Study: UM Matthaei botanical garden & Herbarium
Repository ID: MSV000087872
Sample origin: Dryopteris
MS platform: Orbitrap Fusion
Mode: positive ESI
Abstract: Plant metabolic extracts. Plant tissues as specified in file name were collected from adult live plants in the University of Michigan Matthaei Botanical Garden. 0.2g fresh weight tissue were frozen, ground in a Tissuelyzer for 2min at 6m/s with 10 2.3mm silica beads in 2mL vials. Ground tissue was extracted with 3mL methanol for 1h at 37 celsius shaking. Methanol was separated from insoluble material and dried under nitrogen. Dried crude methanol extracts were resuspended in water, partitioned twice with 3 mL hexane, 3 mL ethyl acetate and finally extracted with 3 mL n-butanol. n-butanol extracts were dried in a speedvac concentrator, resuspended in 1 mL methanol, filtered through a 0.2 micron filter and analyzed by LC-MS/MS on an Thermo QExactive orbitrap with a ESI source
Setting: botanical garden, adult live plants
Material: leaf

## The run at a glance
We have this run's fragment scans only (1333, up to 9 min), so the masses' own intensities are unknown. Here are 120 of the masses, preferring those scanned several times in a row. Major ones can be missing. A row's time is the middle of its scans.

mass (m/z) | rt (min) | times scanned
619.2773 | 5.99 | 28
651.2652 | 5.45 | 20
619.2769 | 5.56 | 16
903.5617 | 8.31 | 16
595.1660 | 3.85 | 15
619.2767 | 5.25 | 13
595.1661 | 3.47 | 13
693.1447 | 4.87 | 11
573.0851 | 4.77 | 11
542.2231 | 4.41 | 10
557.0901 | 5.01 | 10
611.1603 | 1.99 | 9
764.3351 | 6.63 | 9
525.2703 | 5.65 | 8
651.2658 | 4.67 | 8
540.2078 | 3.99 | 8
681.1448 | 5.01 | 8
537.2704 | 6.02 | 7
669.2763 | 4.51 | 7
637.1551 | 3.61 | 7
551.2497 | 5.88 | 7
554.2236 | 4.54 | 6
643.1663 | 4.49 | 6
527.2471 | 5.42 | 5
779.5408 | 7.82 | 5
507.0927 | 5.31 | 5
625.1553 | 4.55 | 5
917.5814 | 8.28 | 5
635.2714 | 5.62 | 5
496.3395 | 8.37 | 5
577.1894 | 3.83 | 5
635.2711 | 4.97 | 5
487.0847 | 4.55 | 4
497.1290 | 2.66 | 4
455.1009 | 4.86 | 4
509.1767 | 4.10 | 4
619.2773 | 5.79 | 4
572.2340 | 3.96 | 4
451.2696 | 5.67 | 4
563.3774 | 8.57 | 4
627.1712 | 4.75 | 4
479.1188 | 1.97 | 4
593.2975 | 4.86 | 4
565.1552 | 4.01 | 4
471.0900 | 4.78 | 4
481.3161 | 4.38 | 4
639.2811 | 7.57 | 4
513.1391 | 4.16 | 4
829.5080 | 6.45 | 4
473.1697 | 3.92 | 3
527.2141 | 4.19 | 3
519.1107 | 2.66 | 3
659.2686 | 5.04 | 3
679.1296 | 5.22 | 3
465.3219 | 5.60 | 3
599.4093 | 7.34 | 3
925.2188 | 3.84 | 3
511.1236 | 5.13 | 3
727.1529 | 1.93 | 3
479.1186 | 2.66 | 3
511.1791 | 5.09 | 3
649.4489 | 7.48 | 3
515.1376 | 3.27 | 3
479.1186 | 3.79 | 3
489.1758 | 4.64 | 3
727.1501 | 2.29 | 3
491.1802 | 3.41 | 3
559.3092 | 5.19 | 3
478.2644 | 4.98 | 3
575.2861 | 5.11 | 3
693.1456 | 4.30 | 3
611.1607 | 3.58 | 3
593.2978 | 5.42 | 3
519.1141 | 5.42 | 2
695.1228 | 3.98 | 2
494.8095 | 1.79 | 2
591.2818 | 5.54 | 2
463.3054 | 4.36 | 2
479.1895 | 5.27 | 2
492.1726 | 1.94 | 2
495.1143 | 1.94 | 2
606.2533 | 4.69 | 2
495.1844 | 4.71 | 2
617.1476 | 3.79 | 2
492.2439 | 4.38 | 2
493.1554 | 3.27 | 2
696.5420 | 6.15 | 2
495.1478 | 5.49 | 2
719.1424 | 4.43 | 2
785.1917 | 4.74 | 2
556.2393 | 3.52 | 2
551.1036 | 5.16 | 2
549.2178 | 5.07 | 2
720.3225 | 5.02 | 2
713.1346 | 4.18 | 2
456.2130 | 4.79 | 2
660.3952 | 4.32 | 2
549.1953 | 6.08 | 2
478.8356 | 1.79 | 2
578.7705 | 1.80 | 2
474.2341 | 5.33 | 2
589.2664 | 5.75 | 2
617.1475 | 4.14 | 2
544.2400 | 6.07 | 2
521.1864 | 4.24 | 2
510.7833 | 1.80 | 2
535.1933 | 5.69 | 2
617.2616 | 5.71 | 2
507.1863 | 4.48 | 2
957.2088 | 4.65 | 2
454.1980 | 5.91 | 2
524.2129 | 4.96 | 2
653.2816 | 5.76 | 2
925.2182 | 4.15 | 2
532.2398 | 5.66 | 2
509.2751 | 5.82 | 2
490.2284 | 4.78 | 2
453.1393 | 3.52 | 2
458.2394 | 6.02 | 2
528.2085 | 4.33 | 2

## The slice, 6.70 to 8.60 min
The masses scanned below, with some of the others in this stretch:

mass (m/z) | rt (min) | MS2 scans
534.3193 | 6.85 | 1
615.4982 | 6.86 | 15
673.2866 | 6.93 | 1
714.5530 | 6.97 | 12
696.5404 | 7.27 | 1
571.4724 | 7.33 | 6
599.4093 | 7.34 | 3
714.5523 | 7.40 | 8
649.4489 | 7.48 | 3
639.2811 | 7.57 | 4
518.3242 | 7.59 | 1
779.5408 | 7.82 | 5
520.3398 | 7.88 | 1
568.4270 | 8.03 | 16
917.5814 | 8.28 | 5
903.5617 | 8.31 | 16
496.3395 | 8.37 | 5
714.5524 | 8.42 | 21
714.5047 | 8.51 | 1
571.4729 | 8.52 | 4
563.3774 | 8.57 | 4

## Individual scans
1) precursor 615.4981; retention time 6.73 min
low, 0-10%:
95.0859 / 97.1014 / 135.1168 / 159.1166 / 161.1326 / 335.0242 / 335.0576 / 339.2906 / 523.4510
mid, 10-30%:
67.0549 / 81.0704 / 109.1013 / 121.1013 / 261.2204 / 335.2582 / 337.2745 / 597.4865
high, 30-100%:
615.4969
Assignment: Ion C39H67O5+, likely [M+H]+ of C39H66O5; structure open. Confidence 0.91. Class: Glycerolipids.
Annotated peaks: m/z 67.0549 C5H7+; m/z 81.0704 C6H9+; m/z 95.0859 C7H11+; m/z 97.1014 C7H13+; m/z 109.1013 C8H13+; m/z 121.1013 C9H13+; m/z 135.1168 C10H15+; m/z 159.1166 C12H15+; m/z 161.1326 C12H17+; m/z 261.2204 C18H29O+; m/z 335.2582 C21H35O3+; m/z 337.2745 C21H37O3+; m/z 523.4510 C36H59O2+ (C3H8O3 lost); m/z 597.4865 C39H65O4+ (H2O lost); m/z 615.4969 C39H67O5+ (precursor)

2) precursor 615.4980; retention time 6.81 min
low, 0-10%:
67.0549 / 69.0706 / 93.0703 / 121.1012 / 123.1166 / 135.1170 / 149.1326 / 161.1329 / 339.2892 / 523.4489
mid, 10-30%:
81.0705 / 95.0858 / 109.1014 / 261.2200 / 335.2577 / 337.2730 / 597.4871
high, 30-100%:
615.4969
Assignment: Ion C39H67O5+, likely [M+H]+ of C39H66O5; structure open. Confidence 0.95. Class: Glycerolipids.
Annotated peaks: m/z 67.0549 C5H7+; m/z 69.0706 C5H9+; m/z 81.0705 C6H9+; m/z 93.0703 C7H9+; m/z 95.0858 C7H11+; m/z 109.1014 C8H13+; m/z 121.1012 C9H13+; m/z 123.1166 C9H15+; m/z 135.1170 C10H15+; m/z 149.1326 C11H17+; m/z 161.1329 C12H17+; m/z 335.2577 C21H35O3+; m/z 337.2730 C21H37O3+; m/z 339.2892 C21H39O3+; m/z 597.4871 C39H65O4+ (H2O lost); m/z 615.4969 C39H67O5+ (precursor)

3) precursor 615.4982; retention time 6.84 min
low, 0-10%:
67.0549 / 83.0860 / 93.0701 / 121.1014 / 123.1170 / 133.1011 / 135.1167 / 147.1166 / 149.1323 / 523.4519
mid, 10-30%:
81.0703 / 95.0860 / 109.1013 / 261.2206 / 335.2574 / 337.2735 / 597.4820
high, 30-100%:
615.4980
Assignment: Ion C39H67O5+, likely [M+H]+ of C39H66O5; structure open. Confidence 0.95. Class: Glycerolipids.
Annotated peaks: m/z 67.0549 C5H7+; m/z 81.0703 C6H9+; m/z 83.0860 C6H11+; m/z 93.0701 C7H9+; m/z 95.0860 C7H11+; m/z 109.1013 C8H13+; m/z 121.1014 C9H13+; m/z 123.1170 C9H15+; m/z 133.1011 C10H13+; m/z 135.1167 C10H15+; m/z 147.1166 C11H15+; m/z 149.1323 C11H17+; m/z 261.2206 C18H29O+; m/z 335.2574 C21H35O3+; m/z 337.2735 C21H37O3+; m/z 523.4519 C36H59O2+ (C3H8O3 lost); m/z 615.4980 C39H67O5+ (precursor)

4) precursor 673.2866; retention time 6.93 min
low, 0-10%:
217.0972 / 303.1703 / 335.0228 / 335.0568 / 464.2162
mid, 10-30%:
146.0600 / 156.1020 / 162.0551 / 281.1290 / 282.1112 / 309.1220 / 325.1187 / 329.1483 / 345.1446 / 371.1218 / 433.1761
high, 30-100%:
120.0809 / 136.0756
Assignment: Low-mass fragments fit 156.1020 C8H14NO2+, 136.0756 C8H10NO+, 120.0809 C8H10N+. Possible markers: 136.0756 (tyrosine immonium), 120.0809 (phenylalanine immonium). No formula scored well. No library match.

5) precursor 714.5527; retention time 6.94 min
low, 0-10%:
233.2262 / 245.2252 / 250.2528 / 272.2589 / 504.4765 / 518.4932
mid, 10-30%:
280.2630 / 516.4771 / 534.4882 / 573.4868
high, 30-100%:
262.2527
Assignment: Tentatively the lipid HexCer 34:2;O3 (C40H75NO9, [M+H]+). Confidence 0.63.
Annotated peaks: m/z 233.2262 C17H29+; m/z 250.2528 C17H32N+; m/z 262.2527 C18H32N+; m/z 272.2589 C16H34NO2+; m/z 280.2630 C18H34NO+; m/z 504.4765 C33H62NO2+; m/z 516.4771 C34H62NO2+ (C6H14O7 lost); m/z 518.4932 C34H64NO2+ (C6H12O7 lost); m/z 534.4882 C34H64NO3+ (C6H12O6 lost); m/z 573.4868 C37H65O4+

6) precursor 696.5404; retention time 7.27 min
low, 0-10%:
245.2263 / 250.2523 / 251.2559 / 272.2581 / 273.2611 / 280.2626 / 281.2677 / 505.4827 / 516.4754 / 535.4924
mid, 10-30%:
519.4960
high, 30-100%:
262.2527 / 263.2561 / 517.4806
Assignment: Ion C40H74NO8+, likely [M+H]+ of C40H73NO8; structure open.

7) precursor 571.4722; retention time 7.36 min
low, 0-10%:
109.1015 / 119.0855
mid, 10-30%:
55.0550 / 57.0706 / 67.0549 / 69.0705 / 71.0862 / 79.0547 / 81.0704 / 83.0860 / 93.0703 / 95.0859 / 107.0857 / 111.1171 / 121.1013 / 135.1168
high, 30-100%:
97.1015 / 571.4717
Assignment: Tentative composition C37H63O4+.
Annotated peaks: m/z 55.0550 C4H7+; m/z 57.0706 C4H9+; m/z 67.0549 C5H7+; m/z 69.0705 C5H9+; m/z 71.0862 C5H11+; m/z 79.0547 C6H7+; m/z 81.0704 C6H9+; m/z 83.0860 C6H11+; m/z 93.0703 C7H9+; m/z 95.0859 C7H11+; m/z 97.1015 C7H13+; m/z 107.0857 C8H11+; m/z 109.1015 C8H13+; m/z 111.1171 C8H15+; m/z 119.0855 C9H11+; m/z 121.1013 C9H13+; m/z 135.1168 C10H15+; m/z 571.4717 C37H63O4+ (precursor)

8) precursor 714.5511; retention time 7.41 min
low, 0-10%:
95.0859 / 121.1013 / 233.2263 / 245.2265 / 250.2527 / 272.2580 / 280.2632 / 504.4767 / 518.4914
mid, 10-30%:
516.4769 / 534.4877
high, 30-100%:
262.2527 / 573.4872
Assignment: Tentatively the lipid HexCer 34:2;O3 (C40H75NO9, [M+H]+). Confidence 0.63.
Annotated peaks: m/z 95.0859 C7H11+; m/z 121.1013 C9H13+; m/z 233.2263 C17H29+; m/z 245.2265 C18H29+; m/z 250.2527 C17H32N+; m/z 262.2527 C18H32N+; m/z 272.2580 C16H34NO2+; m/z 280.2632 C18H34NO+; m/z 504.4767 C33H62NO2+; m/z 516.4769 C34H62NO2+ (C6H14O7 lost); m/z 534.4877 C34H64NO3+ (C6H12O6 lost); m/z 573.4872 C37H65O4+

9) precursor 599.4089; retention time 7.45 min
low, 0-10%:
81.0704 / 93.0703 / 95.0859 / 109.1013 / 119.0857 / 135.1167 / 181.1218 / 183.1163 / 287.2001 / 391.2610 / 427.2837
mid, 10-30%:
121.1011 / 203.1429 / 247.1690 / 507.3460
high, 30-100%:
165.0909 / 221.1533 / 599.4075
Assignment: Tentative composition C40H55O4+. Confidence 0.81.
Annotated peaks: m/z 81.0704 C6H9+; m/z 93.0703 C7H9+; m/z 95.0859 C7H11+; m/z 109.1013 C8H13+; m/z 119.0857 C9H11+; m/z 121.1011 C9H13+; m/z 135.1167 C10H15+; m/z 165.0909 C10H13O2+; m/z 181.1218 C11H17O2+; m/z 183.1163 C14H15+; m/z 203.1429 C14H19O+; m/z 221.1533 C14H21O2+; m/z 247.1690 C16H23O2+; m/z 287.2001 C19H27O2+; m/z 427.2837 C27H39O4+ (C13H16 lost); m/z 507.3460 C33H47O4+ (C7H8 lost); m/z 599.4075 C40H55O4+ (precursor)

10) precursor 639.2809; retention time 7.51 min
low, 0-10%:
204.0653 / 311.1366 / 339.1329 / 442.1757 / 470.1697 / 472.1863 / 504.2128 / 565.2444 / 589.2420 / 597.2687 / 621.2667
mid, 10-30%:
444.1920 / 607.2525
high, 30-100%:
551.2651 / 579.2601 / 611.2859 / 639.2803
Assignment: Ion C36H39N4O7+, likely [M+H]+ of C36H38N4O7; structure open. Confidence 0.77. Class: Tetrapyrroles and derivatives.
Annotated peaks: m/z 204.0653 C11H10NO3+; m/z 339.1329 C19H19N2O4+; m/z 442.1757 C26H24N3O4+ (C10H15NO3 lost); m/z 444.1920 C26H26N3O4+ (C10H13NO3 lost); m/z 470.1697 C27H24N3O5+ (C9H15NO2 lost); m/z 472.1863 C27H26N3O5+ (C9H13NO2 lost); m/z 504.2128 C28H30N3O6+ (C8H9NO lost); m/z 551.2651 C33H35N4O4+ (C3H4O3 lost); m/z 565.2444 C33H33N4O5+ (C3H6O2 lost); m/z 579.2601 C34H35N4O5+ (C2H4O2 lost); m/z 611.2859 C35H39N4O6+ (CO lost); m/z 639.2803 C36H39N4O7+ (precursor)
Chance of each structure: C=CC1=C(C)C(C=C2N=C(C3=c4[nH]c(=Cc5[nH]c(C=O)c(C)c5CC)c(C)c4C(=O)C3C(=O)OC)C(CCC(=O)OC)C2C)=NC1=O as [M+H]+ (0.27); C=CC1=C(C)C(=Cc2[nH]c(C3c4[nH]c(Cc5[nH]c(C=O)c(C)c5CCO)c(C)c4C(=O)C3C(=O)OC)c(CCC(=O)OC)c2C)NC1=O as [M+H-H2O]+ (0.04); none of these (0.69)

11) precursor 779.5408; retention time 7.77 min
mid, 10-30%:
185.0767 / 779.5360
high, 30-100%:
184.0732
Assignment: Probably PC 36:6, C44H76NO8P, as [M+H]+. The selected precursor is its M+1 isotope peak. Confidence 0.85.

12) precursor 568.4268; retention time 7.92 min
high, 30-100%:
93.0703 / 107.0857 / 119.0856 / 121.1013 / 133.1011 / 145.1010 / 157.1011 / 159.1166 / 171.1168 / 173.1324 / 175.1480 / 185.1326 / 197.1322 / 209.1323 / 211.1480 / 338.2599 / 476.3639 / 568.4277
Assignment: Low-mass fragments fit 173.1324 C13H17+, 171.1168 C13H15+, 159.1166 C12H15+, 157.1011 C12H13+, 145.1010 C11H13+, 133.1011 C10H13+, 121.1013 C9H13+, 119.0856 C9H11+, 107.0857 C8H11+, 93.0703 C7H9+. Formula candidates: C38H54N3O+, score 0.16. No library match.

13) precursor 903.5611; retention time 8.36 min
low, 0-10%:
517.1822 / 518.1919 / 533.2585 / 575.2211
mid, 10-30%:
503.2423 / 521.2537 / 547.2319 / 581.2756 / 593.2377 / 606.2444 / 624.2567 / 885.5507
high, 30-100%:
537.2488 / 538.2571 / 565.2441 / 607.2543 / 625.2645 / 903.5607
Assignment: [M+H]+ of C55H74N4O7; a weak lead is C=Cc1c(C)c2cc3nc(c4c5nc(cc6[nH]c(cc1[nH]2)c(C)c6CC)C(C)=C5C(=O)OC4(O)C(=O)OC)C(CCC(=O)OCC=C(C)CCCC(C)CCCC(C)CCCC(C)C)C3C or something close to it. Confidence 0.62. Class: Tetrapyrroles and derivatives.
Annotated peaks: m/z 503.2423 C31H35O6+; m/z 518.1919 C28H28N3O7+; m/z 537.2488 C32H33N4O4+; m/z 538.2571 C32H34N4O4+•; m/z 547.2319 C30H33N3O7+•; m/z 565.2441 C33H33N4O5+; m/z 581.2756 C34H37N4O5+; m/z 593.2377 C34H33N4O6+; m/z 607.2543 C35H35N4O6+; m/z 624.2567 C35H36N4O7+•; m/z 625.2645 C35H37N4O7+; m/z 885.5507 C55H73N4O6+ (H2O lost); m/z 903.5607 C55H75N4O7+ (precursor)

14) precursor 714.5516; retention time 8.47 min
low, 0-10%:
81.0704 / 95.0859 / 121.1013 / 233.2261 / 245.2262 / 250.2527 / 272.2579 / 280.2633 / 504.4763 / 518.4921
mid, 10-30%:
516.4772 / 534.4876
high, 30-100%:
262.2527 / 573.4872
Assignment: Tentatively the lipid HexCer 34:2;O3 (C40H75NO9, [M+H]+). Confidence 0.63.
Annotated peaks: m/z 81.0704 C6H9+; m/z 95.0859 C7H11+; m/z 121.1013 C9H13+; m/z 233.2261 C17H29+; m/z 245.2262 C18H29+; m/z 250.2527 C17H32N+; m/z 262.2527 C18H32N+; m/z 272.2579 C16H34NO2+; m/z 280.2633 C18H34NO+; m/z 504.4763 C33H62NO2+; m/z 516.4772 C34H62NO2+ (C6H14O7 lost); m/z 518.4921 C34H64NO2+ (C6H12O7 lost); m/z 534.4876 C34H64NO3+ (C6H12O6 lost); m/z 573.4872 C37H65O4+

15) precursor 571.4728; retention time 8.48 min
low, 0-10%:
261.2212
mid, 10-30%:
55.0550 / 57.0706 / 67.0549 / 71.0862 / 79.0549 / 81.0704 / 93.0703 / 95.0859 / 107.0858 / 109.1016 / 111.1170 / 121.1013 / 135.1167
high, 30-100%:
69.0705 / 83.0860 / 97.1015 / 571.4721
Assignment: Tentative composition C37H63O4+.
Annotated peaks: m/z 55.0550 C4H7+; m/z 57.0706 C4H9+; m/z 67.0549 C5H7+; m/z 69.0705 C5H9+; m/z 71.0862 C5H11+; m/z 79.0549 C6H7+; m/z 81.0704 C6H9+; m/z 83.0860 C6H11+; m/z 93.0703 C7H9+; m/z 95.0859 C7H11+; m/z 97.1015 C7H13+; m/z 107.0858 C8H11+; m/z 109.1016 C8H13+; m/z 111.1170 C8H15+; m/z 121.1013 C9H13+; m/z 135.1167 C10H15+; m/z 261.2212 C18H29O+; m/z 571.4721 C37H63O4+ (precursor)

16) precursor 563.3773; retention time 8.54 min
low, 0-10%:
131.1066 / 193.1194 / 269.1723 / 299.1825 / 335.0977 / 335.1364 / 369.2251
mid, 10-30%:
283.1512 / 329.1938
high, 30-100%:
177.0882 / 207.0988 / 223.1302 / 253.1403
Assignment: Low-mass fragments fit 131.1066 C7H15O2+. Formula candidates: C27H56NaO10+, score 0.17. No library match.

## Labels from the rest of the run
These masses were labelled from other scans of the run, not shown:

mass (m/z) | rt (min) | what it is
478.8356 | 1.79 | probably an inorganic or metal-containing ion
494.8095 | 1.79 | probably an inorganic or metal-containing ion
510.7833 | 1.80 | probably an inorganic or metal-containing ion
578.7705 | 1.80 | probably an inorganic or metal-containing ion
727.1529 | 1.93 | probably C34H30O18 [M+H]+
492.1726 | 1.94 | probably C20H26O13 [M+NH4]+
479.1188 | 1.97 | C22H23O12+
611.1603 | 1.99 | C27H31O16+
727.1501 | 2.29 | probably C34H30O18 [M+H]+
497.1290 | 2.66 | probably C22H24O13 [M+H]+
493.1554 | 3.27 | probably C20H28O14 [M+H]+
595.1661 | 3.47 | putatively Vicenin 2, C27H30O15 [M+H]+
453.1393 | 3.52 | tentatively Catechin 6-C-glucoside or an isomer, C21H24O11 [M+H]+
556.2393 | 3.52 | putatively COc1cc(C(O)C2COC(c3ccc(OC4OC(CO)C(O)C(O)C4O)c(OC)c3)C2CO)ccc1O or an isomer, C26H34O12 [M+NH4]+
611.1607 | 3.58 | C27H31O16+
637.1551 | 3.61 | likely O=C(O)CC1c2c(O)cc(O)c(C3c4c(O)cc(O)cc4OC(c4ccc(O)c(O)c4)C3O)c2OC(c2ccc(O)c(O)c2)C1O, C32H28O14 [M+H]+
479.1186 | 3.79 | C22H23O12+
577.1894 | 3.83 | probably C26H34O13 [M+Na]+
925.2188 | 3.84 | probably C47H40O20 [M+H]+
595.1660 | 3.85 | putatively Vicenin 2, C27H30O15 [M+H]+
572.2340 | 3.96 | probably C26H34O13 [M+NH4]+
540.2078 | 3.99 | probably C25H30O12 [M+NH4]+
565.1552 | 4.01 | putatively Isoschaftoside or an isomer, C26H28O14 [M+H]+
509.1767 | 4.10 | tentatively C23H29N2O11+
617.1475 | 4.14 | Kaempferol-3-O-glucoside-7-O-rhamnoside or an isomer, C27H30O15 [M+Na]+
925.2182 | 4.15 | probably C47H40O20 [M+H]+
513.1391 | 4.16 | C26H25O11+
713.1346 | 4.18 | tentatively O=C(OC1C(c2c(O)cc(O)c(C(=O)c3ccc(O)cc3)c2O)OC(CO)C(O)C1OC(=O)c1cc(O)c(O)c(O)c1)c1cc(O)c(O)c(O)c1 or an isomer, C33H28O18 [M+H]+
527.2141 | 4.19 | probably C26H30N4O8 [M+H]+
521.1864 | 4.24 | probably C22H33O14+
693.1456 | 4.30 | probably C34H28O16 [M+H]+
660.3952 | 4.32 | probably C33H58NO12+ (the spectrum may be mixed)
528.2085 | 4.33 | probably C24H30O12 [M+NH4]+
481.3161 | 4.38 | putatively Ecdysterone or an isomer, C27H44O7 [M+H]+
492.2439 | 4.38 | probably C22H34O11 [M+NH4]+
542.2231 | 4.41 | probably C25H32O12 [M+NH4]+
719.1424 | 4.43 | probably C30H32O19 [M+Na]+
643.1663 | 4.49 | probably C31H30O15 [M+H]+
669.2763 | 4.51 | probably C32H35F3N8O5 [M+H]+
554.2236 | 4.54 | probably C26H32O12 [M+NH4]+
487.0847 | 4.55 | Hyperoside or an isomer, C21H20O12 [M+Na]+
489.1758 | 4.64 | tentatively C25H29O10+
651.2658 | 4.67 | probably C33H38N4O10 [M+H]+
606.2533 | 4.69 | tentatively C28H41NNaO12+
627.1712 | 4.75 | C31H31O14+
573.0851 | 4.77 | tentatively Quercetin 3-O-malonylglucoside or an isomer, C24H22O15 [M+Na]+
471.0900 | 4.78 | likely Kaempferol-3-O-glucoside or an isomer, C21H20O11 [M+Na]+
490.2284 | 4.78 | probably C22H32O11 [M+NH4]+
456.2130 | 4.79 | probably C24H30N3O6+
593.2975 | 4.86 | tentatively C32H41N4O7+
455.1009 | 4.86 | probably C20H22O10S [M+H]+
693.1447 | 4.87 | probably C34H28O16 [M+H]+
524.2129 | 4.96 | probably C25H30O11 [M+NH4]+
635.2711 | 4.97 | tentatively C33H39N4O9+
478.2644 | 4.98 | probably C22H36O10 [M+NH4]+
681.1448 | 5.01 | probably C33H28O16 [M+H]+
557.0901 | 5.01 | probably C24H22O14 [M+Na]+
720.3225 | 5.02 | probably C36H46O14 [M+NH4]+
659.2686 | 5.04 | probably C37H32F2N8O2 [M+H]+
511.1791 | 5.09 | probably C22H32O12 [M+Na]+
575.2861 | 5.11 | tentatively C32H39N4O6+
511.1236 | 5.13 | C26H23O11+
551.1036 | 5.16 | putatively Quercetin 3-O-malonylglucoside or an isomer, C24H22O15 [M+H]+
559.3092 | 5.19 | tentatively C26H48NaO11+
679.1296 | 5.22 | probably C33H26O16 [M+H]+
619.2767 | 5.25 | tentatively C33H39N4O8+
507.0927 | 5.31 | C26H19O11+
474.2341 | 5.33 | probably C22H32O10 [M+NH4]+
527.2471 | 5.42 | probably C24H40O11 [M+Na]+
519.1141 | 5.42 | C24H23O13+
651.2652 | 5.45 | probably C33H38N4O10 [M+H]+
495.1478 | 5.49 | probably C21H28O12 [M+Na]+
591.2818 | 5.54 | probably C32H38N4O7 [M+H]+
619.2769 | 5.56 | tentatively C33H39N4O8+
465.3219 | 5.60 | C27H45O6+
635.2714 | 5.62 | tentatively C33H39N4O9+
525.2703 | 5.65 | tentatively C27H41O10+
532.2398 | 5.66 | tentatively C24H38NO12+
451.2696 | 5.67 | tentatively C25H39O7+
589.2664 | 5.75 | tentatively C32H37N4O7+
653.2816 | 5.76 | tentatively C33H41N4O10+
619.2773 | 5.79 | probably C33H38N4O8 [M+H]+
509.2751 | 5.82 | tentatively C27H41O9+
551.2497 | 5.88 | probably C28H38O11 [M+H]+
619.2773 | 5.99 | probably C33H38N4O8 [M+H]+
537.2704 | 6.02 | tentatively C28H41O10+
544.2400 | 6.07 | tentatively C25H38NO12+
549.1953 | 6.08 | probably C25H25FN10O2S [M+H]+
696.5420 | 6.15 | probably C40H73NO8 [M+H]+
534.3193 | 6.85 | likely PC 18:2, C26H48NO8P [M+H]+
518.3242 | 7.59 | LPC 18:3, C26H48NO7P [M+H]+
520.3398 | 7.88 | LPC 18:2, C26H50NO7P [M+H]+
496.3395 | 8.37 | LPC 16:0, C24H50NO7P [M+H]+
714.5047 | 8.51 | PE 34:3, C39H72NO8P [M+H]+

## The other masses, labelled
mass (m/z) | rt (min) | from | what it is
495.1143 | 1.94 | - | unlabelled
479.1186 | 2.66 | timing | probably [M+H-H2O]+ of the molecule that gives 497.1290 (C22H24O13)
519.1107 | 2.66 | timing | probably [M+Na]+ of the molecule that gives 497.1290 (C22H24O13)
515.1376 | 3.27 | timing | probably [M+Na]+ of the molecule that gives 493.1554 (C20H28O14)
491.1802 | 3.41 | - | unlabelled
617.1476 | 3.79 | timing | probably [M+Na]+ of the molecule that gives 595.1660 (putatively Vicenin 2)
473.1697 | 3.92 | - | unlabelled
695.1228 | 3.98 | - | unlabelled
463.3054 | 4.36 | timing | probably [M+H-H2O]+ of the molecule that gives 481.3161 (putatively Ecdysterone or an isomer)
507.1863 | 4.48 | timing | probably [M+H-H2O]+ of the molecule that gives 542.2231 (C25H32O12)
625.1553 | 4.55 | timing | probably [M+H-H2O]+ of the molecule that gives 643.1663 (C31H30O15)
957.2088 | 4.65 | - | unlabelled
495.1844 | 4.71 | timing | probably [M+Na]+ of the molecule that gives 490.2284 (C22H32O11)
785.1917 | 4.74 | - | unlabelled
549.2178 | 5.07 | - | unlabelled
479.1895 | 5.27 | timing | probably [M+Na]+ of the molecule that gives 474.2341 (C22H32O10)
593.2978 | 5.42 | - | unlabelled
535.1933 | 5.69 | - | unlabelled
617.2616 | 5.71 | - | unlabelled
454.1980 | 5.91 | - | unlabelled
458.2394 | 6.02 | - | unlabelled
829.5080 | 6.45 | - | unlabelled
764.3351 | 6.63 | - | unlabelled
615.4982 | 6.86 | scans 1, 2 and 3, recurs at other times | probably C39H66O5 [M+H]+ (perhaps background, or a peak's tail)
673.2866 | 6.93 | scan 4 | unlabelled
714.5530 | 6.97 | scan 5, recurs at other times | tentatively HexCer 34:2;O3, C40H75NO9 [M+H]+ (perhaps background, or a peak's tail)
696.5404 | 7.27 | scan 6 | probably C40H73NO8 [M+H]+
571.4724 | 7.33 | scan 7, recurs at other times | tentatively C37H63O4+ (perhaps background, or a peak's tail)
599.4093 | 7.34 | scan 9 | tentatively C40H55O4+
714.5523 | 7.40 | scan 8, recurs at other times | tentatively HexCer 34:2;O3, C40H75NO9 [M+H]+ (perhaps background, or a peak's tail)
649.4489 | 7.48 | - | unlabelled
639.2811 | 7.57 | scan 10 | probably C36H38N4O7 [M+H]+
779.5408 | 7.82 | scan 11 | perhaps an isotope peak of C44H77NO8P+
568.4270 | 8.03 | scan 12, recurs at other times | unlabelled (perhaps background, or a peak's tail)
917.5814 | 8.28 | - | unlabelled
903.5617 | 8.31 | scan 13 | tentatively C=Cc1c(C)c2cc3nc(c4c5nc(cc6[nH]c(cc1[nH]2)c(C)c6CC)C(C)=C5C(=O)OC4(O)C(=O)OC)C(CCC(=O)OCC=C(C)CCCC(C)CCCC(C)CCCC(C)C)C3C or an isomer, C55H74N4O7 [M+H]+
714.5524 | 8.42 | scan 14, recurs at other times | tentatively HexCer 34:2;O3, C40H75NO9 [M+H]+ (perhaps background, or a peak's tail)
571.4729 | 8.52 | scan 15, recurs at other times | tentatively C37H63O4+ (perhaps background, or a peak's tail)
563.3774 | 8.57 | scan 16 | unlabelled

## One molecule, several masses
- At 2.66 min, 3 masses probably come from one molecule, C22H24O13: 497.1290 [M+H]+, 519.1107 [M+Na]+ and 479.1186 [M+H-H2O]+.
- At 3.27 min, 2 masses probably come from one molecule, C20H28O14: 493.1554 [M+H]+ and 515.1376 [M+Na]+.
- At 3.85 min, 2 masses probably come from one molecule, putatively Vicenin 2 (C27H30O15): 595.1660 [M+H]+ and 617.1476 [M+Na]+.
- At 4.38 min, 2 masses probably come from one molecule, putatively Ecdysterone or an isomer (C27H44O7): 481.3161 [M+H]+ and 463.3054 [M+H-H2O]+.
- At 4.41 min, 2 masses probably come from one molecule, C25H32O12: 542.2231 [M+NH4]+ and 507.1863 [M+H-H2O]+.
- At 4.49 min, 2 masses probably come from one molecule, C31H30O15: 643.1663 [M+H]+ and 625.1553 [M+H-H2O]+.
- At 4.78 min, 2 masses probably come from one molecule, C22H32O11: 490.2284 [M+NH4]+ and 495.1844 [M+Na]+.
- At 5.33 min, 2 masses probably come from one molecule, C22H32O10: 474.2341 [M+NH4]+ and 479.1895 [M+Na]+.